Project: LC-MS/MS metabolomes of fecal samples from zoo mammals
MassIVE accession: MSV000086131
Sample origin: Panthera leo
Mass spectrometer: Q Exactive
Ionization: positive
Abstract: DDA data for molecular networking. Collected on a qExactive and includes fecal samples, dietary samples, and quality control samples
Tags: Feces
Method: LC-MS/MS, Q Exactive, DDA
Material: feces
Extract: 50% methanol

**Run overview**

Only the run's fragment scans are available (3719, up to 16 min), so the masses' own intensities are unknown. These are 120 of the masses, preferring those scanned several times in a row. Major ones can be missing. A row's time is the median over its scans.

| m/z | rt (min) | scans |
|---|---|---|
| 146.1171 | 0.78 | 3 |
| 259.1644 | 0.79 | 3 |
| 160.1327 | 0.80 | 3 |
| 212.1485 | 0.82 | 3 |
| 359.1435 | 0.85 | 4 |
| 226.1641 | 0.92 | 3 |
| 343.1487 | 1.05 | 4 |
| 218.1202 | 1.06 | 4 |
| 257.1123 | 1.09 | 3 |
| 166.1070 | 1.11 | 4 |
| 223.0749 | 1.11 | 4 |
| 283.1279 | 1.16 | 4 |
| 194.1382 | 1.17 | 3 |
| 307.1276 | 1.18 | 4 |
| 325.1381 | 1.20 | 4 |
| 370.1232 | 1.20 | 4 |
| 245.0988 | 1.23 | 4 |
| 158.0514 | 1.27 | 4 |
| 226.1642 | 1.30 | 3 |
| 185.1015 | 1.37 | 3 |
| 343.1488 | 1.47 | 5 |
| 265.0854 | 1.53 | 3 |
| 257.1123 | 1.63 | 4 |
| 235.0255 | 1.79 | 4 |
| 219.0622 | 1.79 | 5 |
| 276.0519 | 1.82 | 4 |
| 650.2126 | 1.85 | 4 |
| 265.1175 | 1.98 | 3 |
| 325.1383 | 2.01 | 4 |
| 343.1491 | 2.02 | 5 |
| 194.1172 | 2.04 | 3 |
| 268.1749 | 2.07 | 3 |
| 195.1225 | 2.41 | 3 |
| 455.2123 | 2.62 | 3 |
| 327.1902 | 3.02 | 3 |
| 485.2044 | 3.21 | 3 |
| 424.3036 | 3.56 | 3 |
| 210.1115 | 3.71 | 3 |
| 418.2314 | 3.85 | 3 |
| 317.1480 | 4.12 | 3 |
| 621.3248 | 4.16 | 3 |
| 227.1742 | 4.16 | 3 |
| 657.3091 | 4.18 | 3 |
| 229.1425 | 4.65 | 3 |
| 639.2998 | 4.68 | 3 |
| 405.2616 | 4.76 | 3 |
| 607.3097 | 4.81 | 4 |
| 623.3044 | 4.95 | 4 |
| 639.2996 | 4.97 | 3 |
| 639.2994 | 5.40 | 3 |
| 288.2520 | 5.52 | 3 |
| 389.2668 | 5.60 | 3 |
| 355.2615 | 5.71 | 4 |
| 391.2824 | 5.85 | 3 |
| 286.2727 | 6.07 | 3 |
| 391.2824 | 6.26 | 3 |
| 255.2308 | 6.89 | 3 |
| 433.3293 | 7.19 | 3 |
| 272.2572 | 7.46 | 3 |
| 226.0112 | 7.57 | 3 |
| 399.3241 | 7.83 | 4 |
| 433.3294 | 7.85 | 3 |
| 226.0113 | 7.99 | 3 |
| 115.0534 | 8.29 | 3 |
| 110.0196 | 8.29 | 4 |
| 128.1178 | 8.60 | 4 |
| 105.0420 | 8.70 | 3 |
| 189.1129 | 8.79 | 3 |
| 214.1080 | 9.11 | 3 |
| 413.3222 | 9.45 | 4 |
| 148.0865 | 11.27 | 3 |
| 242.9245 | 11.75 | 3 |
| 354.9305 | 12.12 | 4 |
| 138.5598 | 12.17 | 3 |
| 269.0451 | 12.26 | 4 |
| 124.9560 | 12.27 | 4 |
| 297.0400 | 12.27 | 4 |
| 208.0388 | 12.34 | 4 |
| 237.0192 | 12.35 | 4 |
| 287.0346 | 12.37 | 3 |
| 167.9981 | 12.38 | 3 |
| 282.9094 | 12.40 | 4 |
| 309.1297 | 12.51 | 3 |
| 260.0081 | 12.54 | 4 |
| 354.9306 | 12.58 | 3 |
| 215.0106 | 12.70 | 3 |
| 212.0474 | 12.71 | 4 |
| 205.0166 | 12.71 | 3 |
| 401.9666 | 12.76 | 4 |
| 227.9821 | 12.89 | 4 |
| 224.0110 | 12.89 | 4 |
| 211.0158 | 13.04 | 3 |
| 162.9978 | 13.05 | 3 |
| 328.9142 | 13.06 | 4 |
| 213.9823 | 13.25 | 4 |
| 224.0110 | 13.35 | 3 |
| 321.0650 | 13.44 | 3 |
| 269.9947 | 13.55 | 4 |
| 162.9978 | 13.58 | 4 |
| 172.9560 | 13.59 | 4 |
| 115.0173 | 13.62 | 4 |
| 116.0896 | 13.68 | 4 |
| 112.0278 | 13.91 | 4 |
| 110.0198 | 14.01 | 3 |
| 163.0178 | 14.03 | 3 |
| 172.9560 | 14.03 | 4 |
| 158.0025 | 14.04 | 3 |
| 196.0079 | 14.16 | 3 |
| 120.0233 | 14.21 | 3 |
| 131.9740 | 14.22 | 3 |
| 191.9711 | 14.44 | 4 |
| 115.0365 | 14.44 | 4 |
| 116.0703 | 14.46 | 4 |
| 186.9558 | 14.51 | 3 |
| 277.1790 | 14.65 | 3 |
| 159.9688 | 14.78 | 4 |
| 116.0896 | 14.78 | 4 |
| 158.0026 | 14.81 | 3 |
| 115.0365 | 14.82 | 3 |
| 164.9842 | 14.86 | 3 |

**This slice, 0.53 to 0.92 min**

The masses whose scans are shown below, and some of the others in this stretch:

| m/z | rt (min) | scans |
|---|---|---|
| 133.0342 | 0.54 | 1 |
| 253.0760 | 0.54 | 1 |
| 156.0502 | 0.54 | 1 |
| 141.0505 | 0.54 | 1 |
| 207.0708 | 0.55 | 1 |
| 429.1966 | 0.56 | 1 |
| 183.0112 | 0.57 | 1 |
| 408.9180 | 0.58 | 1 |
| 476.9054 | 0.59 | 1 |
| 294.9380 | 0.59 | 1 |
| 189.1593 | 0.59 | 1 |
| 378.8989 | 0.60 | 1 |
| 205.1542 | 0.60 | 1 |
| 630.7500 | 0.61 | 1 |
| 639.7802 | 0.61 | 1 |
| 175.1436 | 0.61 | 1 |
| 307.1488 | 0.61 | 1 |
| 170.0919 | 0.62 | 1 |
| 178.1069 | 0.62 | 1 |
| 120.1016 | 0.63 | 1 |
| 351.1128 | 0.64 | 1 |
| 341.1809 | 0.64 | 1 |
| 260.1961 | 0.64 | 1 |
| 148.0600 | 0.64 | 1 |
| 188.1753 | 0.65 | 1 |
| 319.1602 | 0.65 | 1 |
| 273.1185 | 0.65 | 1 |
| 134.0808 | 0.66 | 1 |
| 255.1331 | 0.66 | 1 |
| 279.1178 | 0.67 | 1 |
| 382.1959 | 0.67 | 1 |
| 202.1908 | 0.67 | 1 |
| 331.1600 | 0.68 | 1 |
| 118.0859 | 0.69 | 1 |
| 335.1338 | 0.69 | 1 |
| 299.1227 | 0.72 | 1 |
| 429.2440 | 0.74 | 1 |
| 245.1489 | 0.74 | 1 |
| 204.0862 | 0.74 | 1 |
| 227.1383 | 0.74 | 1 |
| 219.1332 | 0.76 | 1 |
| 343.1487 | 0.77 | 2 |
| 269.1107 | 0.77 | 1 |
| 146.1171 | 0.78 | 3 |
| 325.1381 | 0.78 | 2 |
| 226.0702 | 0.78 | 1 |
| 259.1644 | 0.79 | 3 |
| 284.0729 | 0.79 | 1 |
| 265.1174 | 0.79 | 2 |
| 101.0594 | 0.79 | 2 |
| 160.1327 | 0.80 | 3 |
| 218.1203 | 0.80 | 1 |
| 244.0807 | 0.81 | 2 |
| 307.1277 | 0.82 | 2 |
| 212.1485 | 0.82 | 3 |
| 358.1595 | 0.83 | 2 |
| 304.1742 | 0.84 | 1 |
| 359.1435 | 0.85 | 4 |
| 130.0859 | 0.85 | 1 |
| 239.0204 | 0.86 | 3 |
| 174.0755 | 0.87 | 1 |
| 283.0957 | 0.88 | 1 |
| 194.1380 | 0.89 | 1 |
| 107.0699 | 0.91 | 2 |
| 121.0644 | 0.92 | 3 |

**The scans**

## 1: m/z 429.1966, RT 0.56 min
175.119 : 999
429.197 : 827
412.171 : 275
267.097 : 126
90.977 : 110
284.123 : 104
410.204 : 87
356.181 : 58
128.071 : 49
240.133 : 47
Mass differences fit NH3 to 412.171. Ranked ion formulas (unconfirmed): C18H29N4O8+, score 0.69. If right, neutral C18H28N4O8, [M+H]+. Under C18H29N4O8+: fragments: 412.171 C18H26N3O8+, 356.181 C16H26N3O6+, 267.097 C12H15N2O5+, 240.133 C11H18N3O3+, 175.119 C6H15N4O2+, 128.071 C6H10NO2+.

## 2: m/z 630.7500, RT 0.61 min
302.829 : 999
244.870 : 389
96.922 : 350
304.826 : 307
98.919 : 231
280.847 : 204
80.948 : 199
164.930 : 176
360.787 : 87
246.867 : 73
Likely inorganic or metal-containing ion. (p = 0.65)

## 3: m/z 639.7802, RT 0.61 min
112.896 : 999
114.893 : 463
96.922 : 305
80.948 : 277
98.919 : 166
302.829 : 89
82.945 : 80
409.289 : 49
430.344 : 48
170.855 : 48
Likely inorganic or metal-containing ion. (p = 0.65)

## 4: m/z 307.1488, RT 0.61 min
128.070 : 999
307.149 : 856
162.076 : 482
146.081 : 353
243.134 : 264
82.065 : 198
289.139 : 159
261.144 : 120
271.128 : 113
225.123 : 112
[M+H]+ of C12H22N2O7; best candidate, uncertain: NC(CCC(O)CNC(CCCC(=O)O)C(=O)O)C(=O)O. (p = 0.67).
Chance of each structure for C12H22N2O7 [M+H]+: NC(CCC(O)CNC(CCCC(=O)O)C(=O)O)C(=O)O 0.67 | NCC(O)CCC(NC(CCCC(=O)O)C(=O)O)C(=O)O 0.12 | not listed 0.21
Peaks: 82.065 C5H8N+ | 128.070 C6H10NO2+ (loss of C6H13NO5) | 146.081 C6H12NO3+ (loss of C6H11NO4) | 162.076 C6H12NO4+ (loss of C6H11NO3) | 225.123 C11H17N2O3+ | 243.134 C11H19N2O4+ (loss of CH2O2 + H2O) | 261.144 C11H21N2O5+ (loss of CH2O2) | 271.128 C12H19N2O5+ (loss of 2 H2O) | 289.139 C12H21N2O6+ (loss of H2O) | 307.149 C12H23N2O7+ precursor

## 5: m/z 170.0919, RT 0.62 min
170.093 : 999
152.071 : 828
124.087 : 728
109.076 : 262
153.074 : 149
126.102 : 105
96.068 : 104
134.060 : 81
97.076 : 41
Composition C7H12N3O2+; not identified further. (p = 1.00). Class: Carboxylic acids and derivatives.
Peaks: 97.076 C5H9N2+ (loss of C2H3NO2) | 109.076 C6H9N2+ (loss of CH3NO2) | 124.087 C6H10N3+ (loss of CH2O2) | 126.102 C6H12N3+ (loss of CO2) | 170.093 C7H12N3O2+ precursor

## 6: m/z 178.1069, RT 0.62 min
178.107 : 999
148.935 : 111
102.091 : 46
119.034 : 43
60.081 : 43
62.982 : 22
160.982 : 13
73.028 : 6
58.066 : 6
Ion C7H16NO4+, likely [M+H]+ of C7H15NO4; structure open.

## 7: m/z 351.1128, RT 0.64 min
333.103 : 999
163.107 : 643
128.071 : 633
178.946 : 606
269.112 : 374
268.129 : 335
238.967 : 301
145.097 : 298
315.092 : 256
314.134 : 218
Comes out with scan 4, and the two masses fit one molecule, C12H22N2O7, as [M+H]+ there and [M+2Na-H]+ here. From this scan alone: Mass differences fit H2O to 333.103, 2 H2O to 315.092. By mass alone: 163.107 C6H15N2O3+, 145.097 C6H13N2O2+, 128.071 C6H10NO2+.

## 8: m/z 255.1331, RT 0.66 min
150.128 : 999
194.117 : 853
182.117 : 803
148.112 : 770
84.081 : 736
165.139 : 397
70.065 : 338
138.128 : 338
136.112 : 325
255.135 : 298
Best ion formula, uncertain: C12H19N2O4+. (p = 0.55).
Peaks: 70.065 C4H8N+ (loss of C8H11NO4) | 84.081 C5H10N+ (loss of C7H9NO4) | 136.112 C9H14N+ (loss of C3H5NO4) | 138.128 C9H16N+ (loss of C3H3NO4) | 148.112 C10H14N+ (loss of C2H5NO4) | 150.128 C10H16N+ (loss of C2H3NO4) | 165.139 C10H17N2+ (loss of C2H2O4) | 182.117 C10H16NO2+ (loss of C2H3NO2) | 194.117 C11H16NO2+ (loss of CH3NO2) | 255.135 C12H19N2O4+ precursor

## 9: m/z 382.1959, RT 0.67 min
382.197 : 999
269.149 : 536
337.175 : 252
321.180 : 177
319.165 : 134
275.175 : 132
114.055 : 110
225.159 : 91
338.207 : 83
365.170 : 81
Ion C18H28N3O6+, likely [M+H]+ of C18H27N3O6; structure open. (p = 0.85).
Chance of each structure for C18H27N3O6 [M+H]+: NC(CCCC1=C(CCC(N)C(=O)O)CC2CCC(C(=O)O)N=C12)C(=O)O 0.11 | NC(CCC1=CN2C(C(=O)O)CCCC2C2CCC(C(=O)O)NC12)C(=O)O (in silico) 0.05 | not listed 0.84
Peaks: 114.055 C5H8NO2+ | 225.159 C12H21N2O2+ (loss of C6H7NO4) | 269.149 C13H21N2O4+ (loss of C5H7NO2) | 275.175 C16H23N2O2+ (loss of C2H5NO4) | 319.165 C17H23N2O4+ (loss of CH5NO2) | 321.180 C17H25N2O4+ (loss of CH3NO2) | 337.175 C17H25N2O5+ (loss of CH3NO) | 338.207 C17H28N3O4+ (loss of CO2) | 365.170 C18H25N2O6+ (loss of NH3) | 382.197 C18H28N3O6+ precursor

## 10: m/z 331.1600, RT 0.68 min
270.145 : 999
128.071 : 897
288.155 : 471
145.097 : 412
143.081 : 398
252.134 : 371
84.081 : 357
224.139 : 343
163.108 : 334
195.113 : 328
Ion C13H23N4O6+, likely [M+H]+ of C13H22N4O6; structure open. (p = 0.70).
Peaks: 84.081 C5H10N+ | 128.071 C6H10NO2+ | 143.081 C6H11N2O2+ (loss of C7H12N2O4) | 145.097 C6H13N2O2+ (loss of C7H10N2O4) | 163.108 C6H15N2O3+ (loss of C7H8N2O3) | 195.113 C10H15N2O2+ (loss of C3H8N2O4) | 224.139 C11H18N3O2+ (loss of C2H5NO4) | 252.134 C12H18N3O3+ (loss of CH5NO3) | 270.145 C12H20N3O4+ (loss of CH3NO2) | 288.155 C12H22N3O5+ (loss of HNCO)

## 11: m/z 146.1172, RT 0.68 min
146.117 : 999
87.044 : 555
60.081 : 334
Composition C7H16NO2+; not identified further. (p = 1.00).
Chance of each structure for C7H16NO2 [M]+: Deoxycarnitine, C[N+](C)(C)CCCC(=O)O 0.41 | Acetylcholine, CC(=O)OCC[N+](C)(C)C 0.32 | not listed 0.27
Peaks: 60.081 C3H10N+ (loss of C4H6O2) | 87.044 C4H7O2+ (loss of C3H9N) | 146.117 C7H16NO2+ precursor

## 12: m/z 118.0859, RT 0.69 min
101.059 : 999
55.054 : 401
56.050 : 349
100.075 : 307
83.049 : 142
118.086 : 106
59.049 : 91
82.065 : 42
Composition C5H12NO2+; not identified further. (p = 1.00). Class: Fatty Acyls.
Peaks: 55.054 C4H7+ (loss of CH5NO2) | 56.050 C3H6N+ (loss of C2H6O2) | 59.049 C3H7O+ (loss of C2H5NO) | 82.065 C5H8N+ (loss of 2 H2O) | 83.049 C5H7O+ (loss of H2O + NH3) | 100.075 C5H10NO+ (loss of H2O) | 101.059 C5H9O2+ (loss of NH3) | 118.086 C5H12NO2+ precursor

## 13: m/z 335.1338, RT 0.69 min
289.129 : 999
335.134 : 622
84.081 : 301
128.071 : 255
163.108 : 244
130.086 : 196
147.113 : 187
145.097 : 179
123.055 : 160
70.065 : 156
Ion C15H19N4O5+, likely [M+H]+ of C15H18N4O5; structure open. (p = 0.82). Class: Carboxylic acids and derivatives.
Chance of each structure for C15H18N4O5 [M+H]+: NC(Cc1ccc(O)c(-n2cnc(CC(N)C(=O)O)c2)c1)C(=O)O 0.35 | NC(Cc1cn(NC(Cc2ccc(O)cc2)C(=O)O)cn1)C(=O)O 0.17 | beta-(N(pros)-histidino)-tyrosine, NC(Cc1cncn1C(c1ccc(O)cc1)C(N)C(=O)O)C(=O)O 0.03 | not listed 0.45
Peaks: 70.065 C4H8N+ | 84.081 C5H10N+ | 123.055 C6H7N2O+ | 128.071 C6H10NO2+ | 130.086 C6H12NO2+ | 145.097 C6H13N2O2+ (loss of C9H6N2O3) | 289.129 C14H17N4O3+ (loss of CH2O2) | 335.134 C15H19N4O5+ precursor

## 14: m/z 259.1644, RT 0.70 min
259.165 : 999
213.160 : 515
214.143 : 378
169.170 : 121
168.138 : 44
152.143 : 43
Ion C12H23N2O4+, likely [M+H]+ of C12H22N2O4; structure open. (p = 0.84). Class: Carboxylic acids and derivatives.
Chance of each structure for C12H22N2O4 [M+H]+: NC(CCCCNC1(C(=O)O)CCCC1)C(=O)O (in silico) 0.11 | not listed 0.89
Peaks: 152.143 C10H18N+ (loss of C2H5NO4) | 168.138 C10H18NO+ (loss of C2H5NO3) | 169.170 C10H21N2+ (loss of C2H2O4) | 213.160 C11H21N2O2+ (loss of CH2O2) | 214.143 C11H20NO3+ (loss of CH3NO) | 259.165 C12H23N2O4+ precursor

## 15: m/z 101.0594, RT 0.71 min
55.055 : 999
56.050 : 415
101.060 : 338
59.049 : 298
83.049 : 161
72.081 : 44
Ion C5H9O2+, likely [M+H]+ of C5H8O2; structure open. (p = 0.98).
Chance of each structure for C5H8O2 [M+H]+: 5-valerolactone, O=C1CCCCO1 0.22 | Gamma-Valerolactone, CC1CCC(=O)O1 0.05 | not listed 0.73
Peaks: 55.055 C4H7+ (loss of CH2O2) | 59.049 C3H7O+ (loss of C2H2O) | 83.049 C5H7O+ (loss of H2O) | 101.060 C5H9O2+ precursor

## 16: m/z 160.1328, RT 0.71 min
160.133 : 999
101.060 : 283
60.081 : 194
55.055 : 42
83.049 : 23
Composition C8H18NO2+; not identified further. (p = 1.00).
Peaks: 55.055 C4H7+ (loss of C4H11NO2) | 60.081 C3H10N+ (loss of C5H8O2) | 83.049 C5H7O+ | 101.060 C5H9O2+ (loss of C3H9N) | 160.133 C8H18NO2+ precursor

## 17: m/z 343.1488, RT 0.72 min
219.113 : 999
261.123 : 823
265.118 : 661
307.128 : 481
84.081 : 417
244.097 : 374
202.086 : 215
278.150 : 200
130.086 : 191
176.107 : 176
Ion C15H23N2O7+, likely [M+H]+ of C15H22N2O7; structure open. (p = 0.91). Class: Carboxylic acids and derivatives.
Peaks: 84.081 C5H10N+ | 130.086 C6H12NO2+ | 176.107 C11H14NO+ (loss of C4H9NO6) | 202.086 C12H12NO2+ | 219.113 C12H15N2O2+ (loss of C3H8O5) | 244.097 C14H14NO3+ | 261.123 C14H17N2O3+ | 265.118 C13H17N2O4+ (loss of C2H6O3) | 307.128 C15H19N2O5+ (loss of 2 H2O)

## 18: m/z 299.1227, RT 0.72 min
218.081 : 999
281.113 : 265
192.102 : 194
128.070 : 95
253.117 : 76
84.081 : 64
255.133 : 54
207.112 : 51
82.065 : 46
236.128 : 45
Ion C13H19N2O6+, likely [M+H]+ of C13H18N2O6; structure open. (p = 0.93).
Peaks: 82.065 C5H8N+ | 84.081 C5H10N+ | 128.070 C6H10NO2+ (loss of C7H9NO4) | 192.102 C11H14NO2+ (loss of C2H5NO4) | 207.112 C11H15N2O2+ (loss of C2H4O4) | 218.081 C12H12NO3+ | 255.133 C12H19N2O4+ (loss of CO2) | 281.113 C13H17N2O5+ (loss of H2O)

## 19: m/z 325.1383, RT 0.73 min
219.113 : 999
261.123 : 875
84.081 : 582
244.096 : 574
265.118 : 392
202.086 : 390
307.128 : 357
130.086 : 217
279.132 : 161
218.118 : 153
Comes out with scan 17, and the two masses fit one molecule, C15H22N2O7, as [M+H]+ there and [M+H-H2O]+ here. So this ion is probably C15H21N2O6+.
Chance of each structure for C15H20N2O6 [M+H]+: NC(CCCCNC1=CC(=O)C(=O)C=C1CCC(=O)O)C(=O)O 0.15 | not listed 0.85
Peaks: 84.081 C5H10N+ | 130.086 C6H12NO2+ (loss of C9H9NO4) | 202.086 C12H12NO2+ (loss of C3H9NO4) | 218.118 C13H16NO2+ (loss of C2H5NO4) | 219.113 C12H15N2O2+ (loss of C3H6O4) | 244.096 C14H14NO3+ | 261.123 C14H17N2O3+ (loss of CH2O2 + H2O) | 265.118 C13H17N2O4+ (loss of C2H4O2) | 307.128 C15H19N2O5+ (loss of H2O)

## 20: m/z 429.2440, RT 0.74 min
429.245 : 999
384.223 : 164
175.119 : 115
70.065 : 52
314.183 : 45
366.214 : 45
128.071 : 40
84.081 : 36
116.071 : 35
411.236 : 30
Best ion formula, uncertain: C18H33N6O6+. (p = 0.78).
Peaks: 70.065 C4H8N+ | 84.081 C5H10N+ | 116.071 C5H10NO2+ | 128.071 C6H10NO2+ | 175.119 C6H15N4O2+ | 314.183 C13H24N5O4+ (loss of C5H9NO2) | 366.214 C17H28N5O4+ (loss of CH5NO2) | 384.223 C17H30N5O5+ (loss of CH3NO) | 411.236 C18H31N6O5+ (loss of H2O) | 429.245 C18H33N6O6+ precursor

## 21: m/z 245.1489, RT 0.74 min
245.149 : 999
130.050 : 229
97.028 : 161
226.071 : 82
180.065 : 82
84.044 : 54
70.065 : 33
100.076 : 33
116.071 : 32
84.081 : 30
Tentatively hexanoylglutamine, CCCCCC(=O)NC(CCC(N)=O)C(=O)O or a related isomer (C11H20N2O4, [M+H]+). (p = 0.58).
Chance of each structure for C11H20N2O4 [M+H]+: hexanoylglutamine, CCCCCC(=O)NC(CCC(N)=O)C(=O)O 0.44 | not listed 0.56
Peaks: 70.065 C4H8N+ (loss of C7H13NO4) | 84.044 C4H6NO+ (loss of C7H15NO3) | 84.081 C5H10N+ (loss of C6H11NO4) | 97.028 C5H5O2+ (loss of C6H16N2O2) | 100.076 C5H10NO+ (loss of C6H11NO3) | 116.071 C5H10NO2+ (loss of C6H11NO2) | 130.050 C5H8NO3+ (loss of C6H13NO) | 245.149 C11H21N2O4+ precursor

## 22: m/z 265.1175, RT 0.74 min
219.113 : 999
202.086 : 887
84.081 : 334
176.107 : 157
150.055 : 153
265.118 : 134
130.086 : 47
Best ion formula, uncertain: C13H17N2O4+. (p = 0.87).
Peaks: 84.081 C5H10N+ (loss of C8H7NO4) | 130.086 C6H12NO2+ (loss of C7H5NO2) | 150.055 C8H8NO2+ (loss of C5H9NO2) | 176.107 C11H14NO+ (loss of C2H3NO3) | 202.086 C12H12NO2+ (loss of CH5NO2) | 219.113 C12H15N2O2+ (loss of CH2O2) | 265.118 C13H17N2O4+ precursor

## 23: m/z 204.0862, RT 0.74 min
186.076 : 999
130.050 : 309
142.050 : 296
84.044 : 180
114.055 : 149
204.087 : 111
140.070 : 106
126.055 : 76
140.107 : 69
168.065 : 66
Ion C8H14NO5+, likely [M+H]+ of C8H13NO5; structure open. (p = 0.83).
Peaks: 84.044 C4H6NO+ (loss of C4H8O4) | 114.055 C5H8NO2+ (loss of C3H6O3) | 126.055 C6H8NO2+ (loss of C2H6O3) | 130.050 C5H8NO3+ (loss of C3H6O2) | 140.070 C7H10NO2+ (loss of CH2O2 + H2O) | 142.050 C6H8NO3+ (loss of C2H6O2) | 168.065 C8H10NO3+ (loss of 2 H2O) | 186.076 C8H12NO4+ (loss of H2O) | 204.087 C8H14NO5+ precursor

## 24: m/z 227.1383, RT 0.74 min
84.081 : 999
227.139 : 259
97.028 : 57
Ion C11H19N2O3+, likely [M+H]+ of C11H18N2O3; structure open. (p = 0.95).
Chance of each structure for C11H18N2O3 [M+H]+: 1-(piperidine-2-carbonyl)pyrrolidine-2-carboxylic acid, O=C(O)C1CCCN1C(=O)C1CCCCN1 0.45 | CC1CCNC1C(=O)N1CCCC1C(=O)O 0.04 | not listed 0.51
Peaks: 84.081 C5H10N+ (loss of C6H9NO3) | 97.028 C5H5O2+ (loss of C6H14N2O) | 227.139 C11H19N2O3+ precursor

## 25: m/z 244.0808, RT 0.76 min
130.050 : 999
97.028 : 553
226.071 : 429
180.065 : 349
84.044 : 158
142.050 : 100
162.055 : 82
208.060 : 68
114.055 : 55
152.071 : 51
Ion C10H14NO6+, likely [M+H]+ of C10H13NO6; structure open. (p = 0.98). Class: Carboxylic acids and derivatives.
Peaks: 84.044 C4H6NO+ (loss of C6H8O5) | 97.028 C5H5O2+ (loss of C5H9NO4) | 114.055 C5H8NO2+ (loss of C5H6O4) | 130.050 C5H8NO3+ (loss of C5H6O3) | 142.050 C6H8NO3+ (loss of C4H6O3) | 152.071 C8H10NO2+ (loss of C2H4O4) | 162.055 C9H8NO2+ | 180.065 C9H10NO3+ (loss of CH2O2 + H2O) | 208.060 C10H10NO4+ (loss of 2 H2O) | 226.071 C10H12NO5+ (loss of H2O)

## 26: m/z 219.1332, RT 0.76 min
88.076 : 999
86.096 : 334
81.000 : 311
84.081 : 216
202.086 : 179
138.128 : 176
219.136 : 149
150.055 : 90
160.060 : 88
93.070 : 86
Ion C9H19N2O4+, likely [M+H]+ of C9H18N2O4; structure open. (p = 0.80).
Peaks: 84.081 C5H10N+ (loss of C4H9NO4) | 86.096 C5H12N+ (loss of C4H7NO4) | 88.076 C4H10NO+ (loss of C5H9NO3) | 93.070 C7H9+ | 160.060 C6H10NO4+ (loss of C3H9N) | 219.136 C9H19N2O4+ precursor

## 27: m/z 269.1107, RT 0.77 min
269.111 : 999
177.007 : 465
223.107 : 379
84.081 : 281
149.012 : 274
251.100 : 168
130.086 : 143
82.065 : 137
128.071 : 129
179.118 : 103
Mass differences fit CH2O2 to 223.107. By mass alone: 130.086 C6H12NO2+, 128.071 C6H10NO2+, 84.081 C5H10N+, 82.065 C5H8N+. Often a marker: 84.081 (lysine or pipecolate immonium); isomers are possible.

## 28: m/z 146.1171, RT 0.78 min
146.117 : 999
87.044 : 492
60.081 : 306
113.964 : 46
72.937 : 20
Composition C7H16NO2+; not identified further. (p = 1.00).
Peaks: 60.081 C3H10N+ (loss of C4H6O2) | 87.044 C4H7O2+ (loss of C3H9N) | 146.117 C7H16NO2+ precursor

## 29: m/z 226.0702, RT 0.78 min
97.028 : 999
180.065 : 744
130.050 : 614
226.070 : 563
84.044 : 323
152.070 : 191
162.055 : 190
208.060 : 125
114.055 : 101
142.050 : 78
Elutes with scan 25, and together they fit one molecule, C10H13NO6, as [M+H]+ there and [M+H-H2O]+ here. So this ion is probably C10H12NO5+.
Peaks: 84.044 C4H6NO+ (loss of C6H6O4) | 97.028 C5H5O2+ (loss of C5H7NO3) | 114.055 C5H8NO2+ (loss of C5H4O3) | 130.050 C5H8NO3+ (loss of C5H4O2) | 142.050 C6H8NO3+ (loss of C4H4O2) | 152.070 C8H10NO2+ (loss of C2H2O3) | 162.055 C9H8NO2+ (loss of CH2O2 + H2O) | 180.065 C9H10NO3+ (loss of CH2O2) | 208.060 C10H10NO4+ (loss of H2O) | 226.070 C10H12NO5+ precursor

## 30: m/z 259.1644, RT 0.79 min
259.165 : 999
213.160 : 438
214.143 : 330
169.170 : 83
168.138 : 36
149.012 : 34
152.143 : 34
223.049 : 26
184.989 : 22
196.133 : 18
Ion C12H23N2O4+, likely [M+H]+ of C12H22N2O4; structure open. (p = 0.90). Class: Carboxylic acids and derivatives.
Peaks: 152.143 C10H18N+ (loss of C2H5NO4) | 168.138 C10H18NO+ (loss of C2H5NO3) | 169.170 C10H21N2+ (loss of C2H2O4) | 196.133 C11H18NO2+ (loss of CH5NO2) | 213.160 C11H21N2O2+ (loss of CH2O2) | 214.143 C11H20NO3+ (loss of CH3NO) | 259.165 C12H23N2O4+ precursor

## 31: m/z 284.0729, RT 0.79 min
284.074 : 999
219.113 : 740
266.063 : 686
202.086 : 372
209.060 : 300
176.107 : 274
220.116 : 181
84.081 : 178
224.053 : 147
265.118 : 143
Probably not a sample metabolite as such: calcium adduct ion, CaC10H18N3O2S+. (p = 0.54)

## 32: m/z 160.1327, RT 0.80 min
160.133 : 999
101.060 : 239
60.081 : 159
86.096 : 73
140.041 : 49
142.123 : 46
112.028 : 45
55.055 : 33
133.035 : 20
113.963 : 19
Composition C8H18NO2+; not identified further. (p = 1.00).
Peaks: 55.055 C4H7+ (loss of C4H11NO2) | 60.081 C3H10N+ (loss of C5H8O2) | 86.096 C5H12N+ (loss of C3H6O2) | 101.060 C5H9O2+ (loss of C3H9N) | 142.123 C8H16NO+ (loss of H2O) | 160.133 C8H18NO2+ precursor

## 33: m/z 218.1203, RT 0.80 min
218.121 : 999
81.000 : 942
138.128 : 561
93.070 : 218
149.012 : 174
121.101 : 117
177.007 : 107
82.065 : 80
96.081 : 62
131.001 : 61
Ion C10H20NO2S+, likely [M+H]+ of C10H19NO2S; structure open. (p = 0.93).
Chance of each structure for C10H19NO2S [M+H]+: 9-methylsulfonylnonanenitrile, CS(=O)(=O)CCCCCCCCC#N 0.46 | not listed 0.54
Peaks: 81.000 CH5O2S+ (loss of C9H15N) | 82.065 C5H8N+ (loss of C5H12O2S) | 93.070 C7H9+ | 96.081 C6H10N+ (loss of C4H10O2S) | 121.101 C9H13+ | 138.128 C9H16N+ (loss of CH4O2S) | 218.121 C10H20NO2S+ precursor

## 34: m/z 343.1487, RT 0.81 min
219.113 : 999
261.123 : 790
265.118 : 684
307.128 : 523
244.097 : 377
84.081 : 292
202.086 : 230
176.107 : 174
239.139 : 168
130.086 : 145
Ion C15H23N2O7+, likely [M+H]+ of C15H22N2O7; structure open. (p = 0.92).
Peaks: 84.081 C5H10N+ | 130.086 C6H12NO2+ | 176.107 C11H14NO+ (loss of C4H9NO6) | 202.086 C12H12NO2+ | 219.113 C12H15N2O2+ (loss of C3H8O5) | 239.139 C12H19N2O3+ (loss of C3H4O4) | 244.097 C14H14NO3+ | 261.123 C14H17N2O3+ | 265.118 C13H17N2O4+ (loss of C2H6O3) | 307.128 C15H19N2O5+ (loss of 2 H2O)

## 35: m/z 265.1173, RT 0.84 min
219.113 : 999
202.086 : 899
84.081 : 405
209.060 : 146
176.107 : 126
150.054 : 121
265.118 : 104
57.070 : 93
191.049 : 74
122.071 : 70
Best ion formula, uncertain: C13H17N2O4+. (p = 0.87).
Peaks: 57.070 C4H9+ | 84.081 C5H10N+ (loss of C8H7NO4) | 150.054 C8H8NO2+ (loss of C5H9NO2) | 176.107 C11H14NO+ (loss of C2H3NO3) | 202.086 C12H12NO2+ (loss of CH5NO2) | 219.113 C12H15N2O2+ (loss of CH2O2) | 265.118 C13H17N2O4+ precursor

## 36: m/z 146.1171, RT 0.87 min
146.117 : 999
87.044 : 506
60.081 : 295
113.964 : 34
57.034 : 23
Composition C7H16NO2+; not identified further. (p = 1.00).
Peaks: 57.034 C3H5O+ (loss of C4H11NO) | 60.081 C3H10N+ (loss of C4H6O2) | 87.044 C4H7O2+ (loss of C3H9N) | 146.117 C7H16NO2+ precursor

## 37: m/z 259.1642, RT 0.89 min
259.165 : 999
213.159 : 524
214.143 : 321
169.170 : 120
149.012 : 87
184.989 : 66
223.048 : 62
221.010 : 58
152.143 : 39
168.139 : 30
Ion C12H23N2O4+, likely [M+H]+ of C12H22N2O4; structure open. (p = 0.81).
Chance of each structure for C12H22N2O4 [M+H]+: NC(CCCCNC1(C(=O)O)CCCC1)C(=O)O (in silico) 0.11 | not listed 0.89
Peaks: 152.143 C10H18N+ (loss of C2H5NO4) | 168.139 C10H18NO+ (loss of C2H5NO3) | 169.170 C10H21N2+ (loss of C2H2O4) | 213.159 C11H21N2O2+ (loss of CH2O2) | 214.143 C11H20NO3+ (loss of CH3NO) | 259.165 C12H23N2O4+ precursor

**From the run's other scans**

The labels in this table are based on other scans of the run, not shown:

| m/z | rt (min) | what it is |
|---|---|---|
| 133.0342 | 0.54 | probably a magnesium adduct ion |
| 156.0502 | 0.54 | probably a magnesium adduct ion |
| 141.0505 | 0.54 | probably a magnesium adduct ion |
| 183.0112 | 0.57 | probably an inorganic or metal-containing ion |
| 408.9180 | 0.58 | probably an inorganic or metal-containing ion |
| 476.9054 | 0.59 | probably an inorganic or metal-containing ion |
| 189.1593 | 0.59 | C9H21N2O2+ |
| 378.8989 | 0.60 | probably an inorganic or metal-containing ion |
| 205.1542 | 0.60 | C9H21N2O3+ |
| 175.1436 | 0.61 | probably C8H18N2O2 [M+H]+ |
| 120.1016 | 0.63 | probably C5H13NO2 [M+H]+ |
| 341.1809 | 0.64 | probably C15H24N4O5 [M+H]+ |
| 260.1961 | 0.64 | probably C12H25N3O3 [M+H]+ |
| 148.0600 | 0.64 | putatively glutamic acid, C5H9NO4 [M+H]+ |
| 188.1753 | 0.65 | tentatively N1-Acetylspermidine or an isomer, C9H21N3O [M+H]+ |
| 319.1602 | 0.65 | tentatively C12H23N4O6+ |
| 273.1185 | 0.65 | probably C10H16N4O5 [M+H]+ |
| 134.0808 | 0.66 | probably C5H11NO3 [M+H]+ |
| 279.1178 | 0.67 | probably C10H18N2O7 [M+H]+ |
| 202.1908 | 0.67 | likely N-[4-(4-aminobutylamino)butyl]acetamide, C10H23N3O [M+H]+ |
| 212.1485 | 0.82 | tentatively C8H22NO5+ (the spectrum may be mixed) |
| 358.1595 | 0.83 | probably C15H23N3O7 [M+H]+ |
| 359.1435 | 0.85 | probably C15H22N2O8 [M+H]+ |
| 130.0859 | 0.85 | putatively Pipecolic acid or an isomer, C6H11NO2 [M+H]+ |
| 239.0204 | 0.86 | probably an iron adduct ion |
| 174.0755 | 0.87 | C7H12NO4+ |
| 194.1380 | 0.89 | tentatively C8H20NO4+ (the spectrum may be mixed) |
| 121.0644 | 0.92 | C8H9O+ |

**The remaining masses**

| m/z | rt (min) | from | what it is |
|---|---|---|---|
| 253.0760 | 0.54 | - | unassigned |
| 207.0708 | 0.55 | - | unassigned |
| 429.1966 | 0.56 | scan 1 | unassigned |
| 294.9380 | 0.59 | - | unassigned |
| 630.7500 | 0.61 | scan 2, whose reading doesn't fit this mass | unassigned |
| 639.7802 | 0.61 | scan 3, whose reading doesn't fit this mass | unassigned |
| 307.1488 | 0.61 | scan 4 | tentatively NC(CCC(O)CNC(CCCC(=O)O)C(=O)O)C(=O)O, C12H22N2O7 [M+H]+ |
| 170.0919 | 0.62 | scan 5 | C7H12N3O2+ |
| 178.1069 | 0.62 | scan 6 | probably C7H15NO4 [M+H]+ |
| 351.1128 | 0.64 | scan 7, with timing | probably [M+2Na-H]+ of the molecule that gives 307.1488 (tentatively NC(CCC(O)CNC(CCCC(=O)O)C(=O)O)C(=O)O) |
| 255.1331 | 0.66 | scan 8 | tentatively C12H19N2O4+ |
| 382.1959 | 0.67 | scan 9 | probably C18H27N3O6 [M+H]+ |
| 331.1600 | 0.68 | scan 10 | probably C13H22N4O6 [M+H]+ |
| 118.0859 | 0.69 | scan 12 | C5H12NO2+ |
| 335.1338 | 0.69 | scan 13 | probably C15H18N4O5 [M+H]+ |
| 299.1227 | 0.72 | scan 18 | probably C13H18N2O6 [M+H]+ |
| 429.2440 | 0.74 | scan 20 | tentatively C18H33N6O6+ |
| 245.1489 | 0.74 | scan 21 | tentatively hexanoylglutamine or an isomer, C11H20N2O4 [M+H]+ |
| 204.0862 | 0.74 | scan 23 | probably C8H13NO5 [M+H]+ |
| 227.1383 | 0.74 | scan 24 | probably C11H18N2O3 [M+H]+ |
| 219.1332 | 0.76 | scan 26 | probably C9H18N2O4 [M+H]+ |
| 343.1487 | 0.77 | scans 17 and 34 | probably C15H22N2O7 [M+H]+ |
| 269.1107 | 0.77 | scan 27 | unassigned |
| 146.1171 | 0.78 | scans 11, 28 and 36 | C7H16NO2+ |
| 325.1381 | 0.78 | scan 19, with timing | probably [M+H-H2O]+ of the molecule that gives 343.1487 (C15H22N2O7) |
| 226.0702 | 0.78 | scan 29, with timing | probably [M+H-H2O]+ of the molecule that gives 244.0807 (C10H13NO6) |
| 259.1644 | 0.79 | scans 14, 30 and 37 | probably C12H22N2O4 [M+H]+ |
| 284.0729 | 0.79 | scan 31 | probably a calcium adduct ion |
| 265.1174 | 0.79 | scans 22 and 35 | tentatively C13H17N2O4+ |
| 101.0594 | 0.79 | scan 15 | probably C5H8O2 [M+H]+ |
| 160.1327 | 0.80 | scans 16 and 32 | C8H18NO2+ |
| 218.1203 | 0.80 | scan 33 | probably C10H19NO2S [M+H]+ |
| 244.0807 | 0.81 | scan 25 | probably C10H13NO6 [M+H]+ |
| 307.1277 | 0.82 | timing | probably [M+H-2H2O]+ of the molecule that gives 343.1487 (C15H22N2O7) |
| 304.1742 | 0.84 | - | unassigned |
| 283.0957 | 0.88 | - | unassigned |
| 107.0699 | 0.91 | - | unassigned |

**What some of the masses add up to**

- At 0.61 min, 2 masses probably come from one molecule, tentatively NC(CCC(O)CNC(CCCC(=O)O)C(=O)O)C(=O)O (C12H22N2O7): 307.1488 [M+H]+ and 351.1128 [M+2Na-H]+.
- At 0.77 min, 3 masses probably come from one molecule, C15H22N2O7: 343.1487 [M+H]+, 325.1381 [M+H-H2O]+ and 307.1277 [M+H-2H2O]+.
- At 0.81 min, 2 masses probably come from one molecule, C10H13NO6: 244.0807 [M+H]+ and 226.0702 [M+H-H2O]+.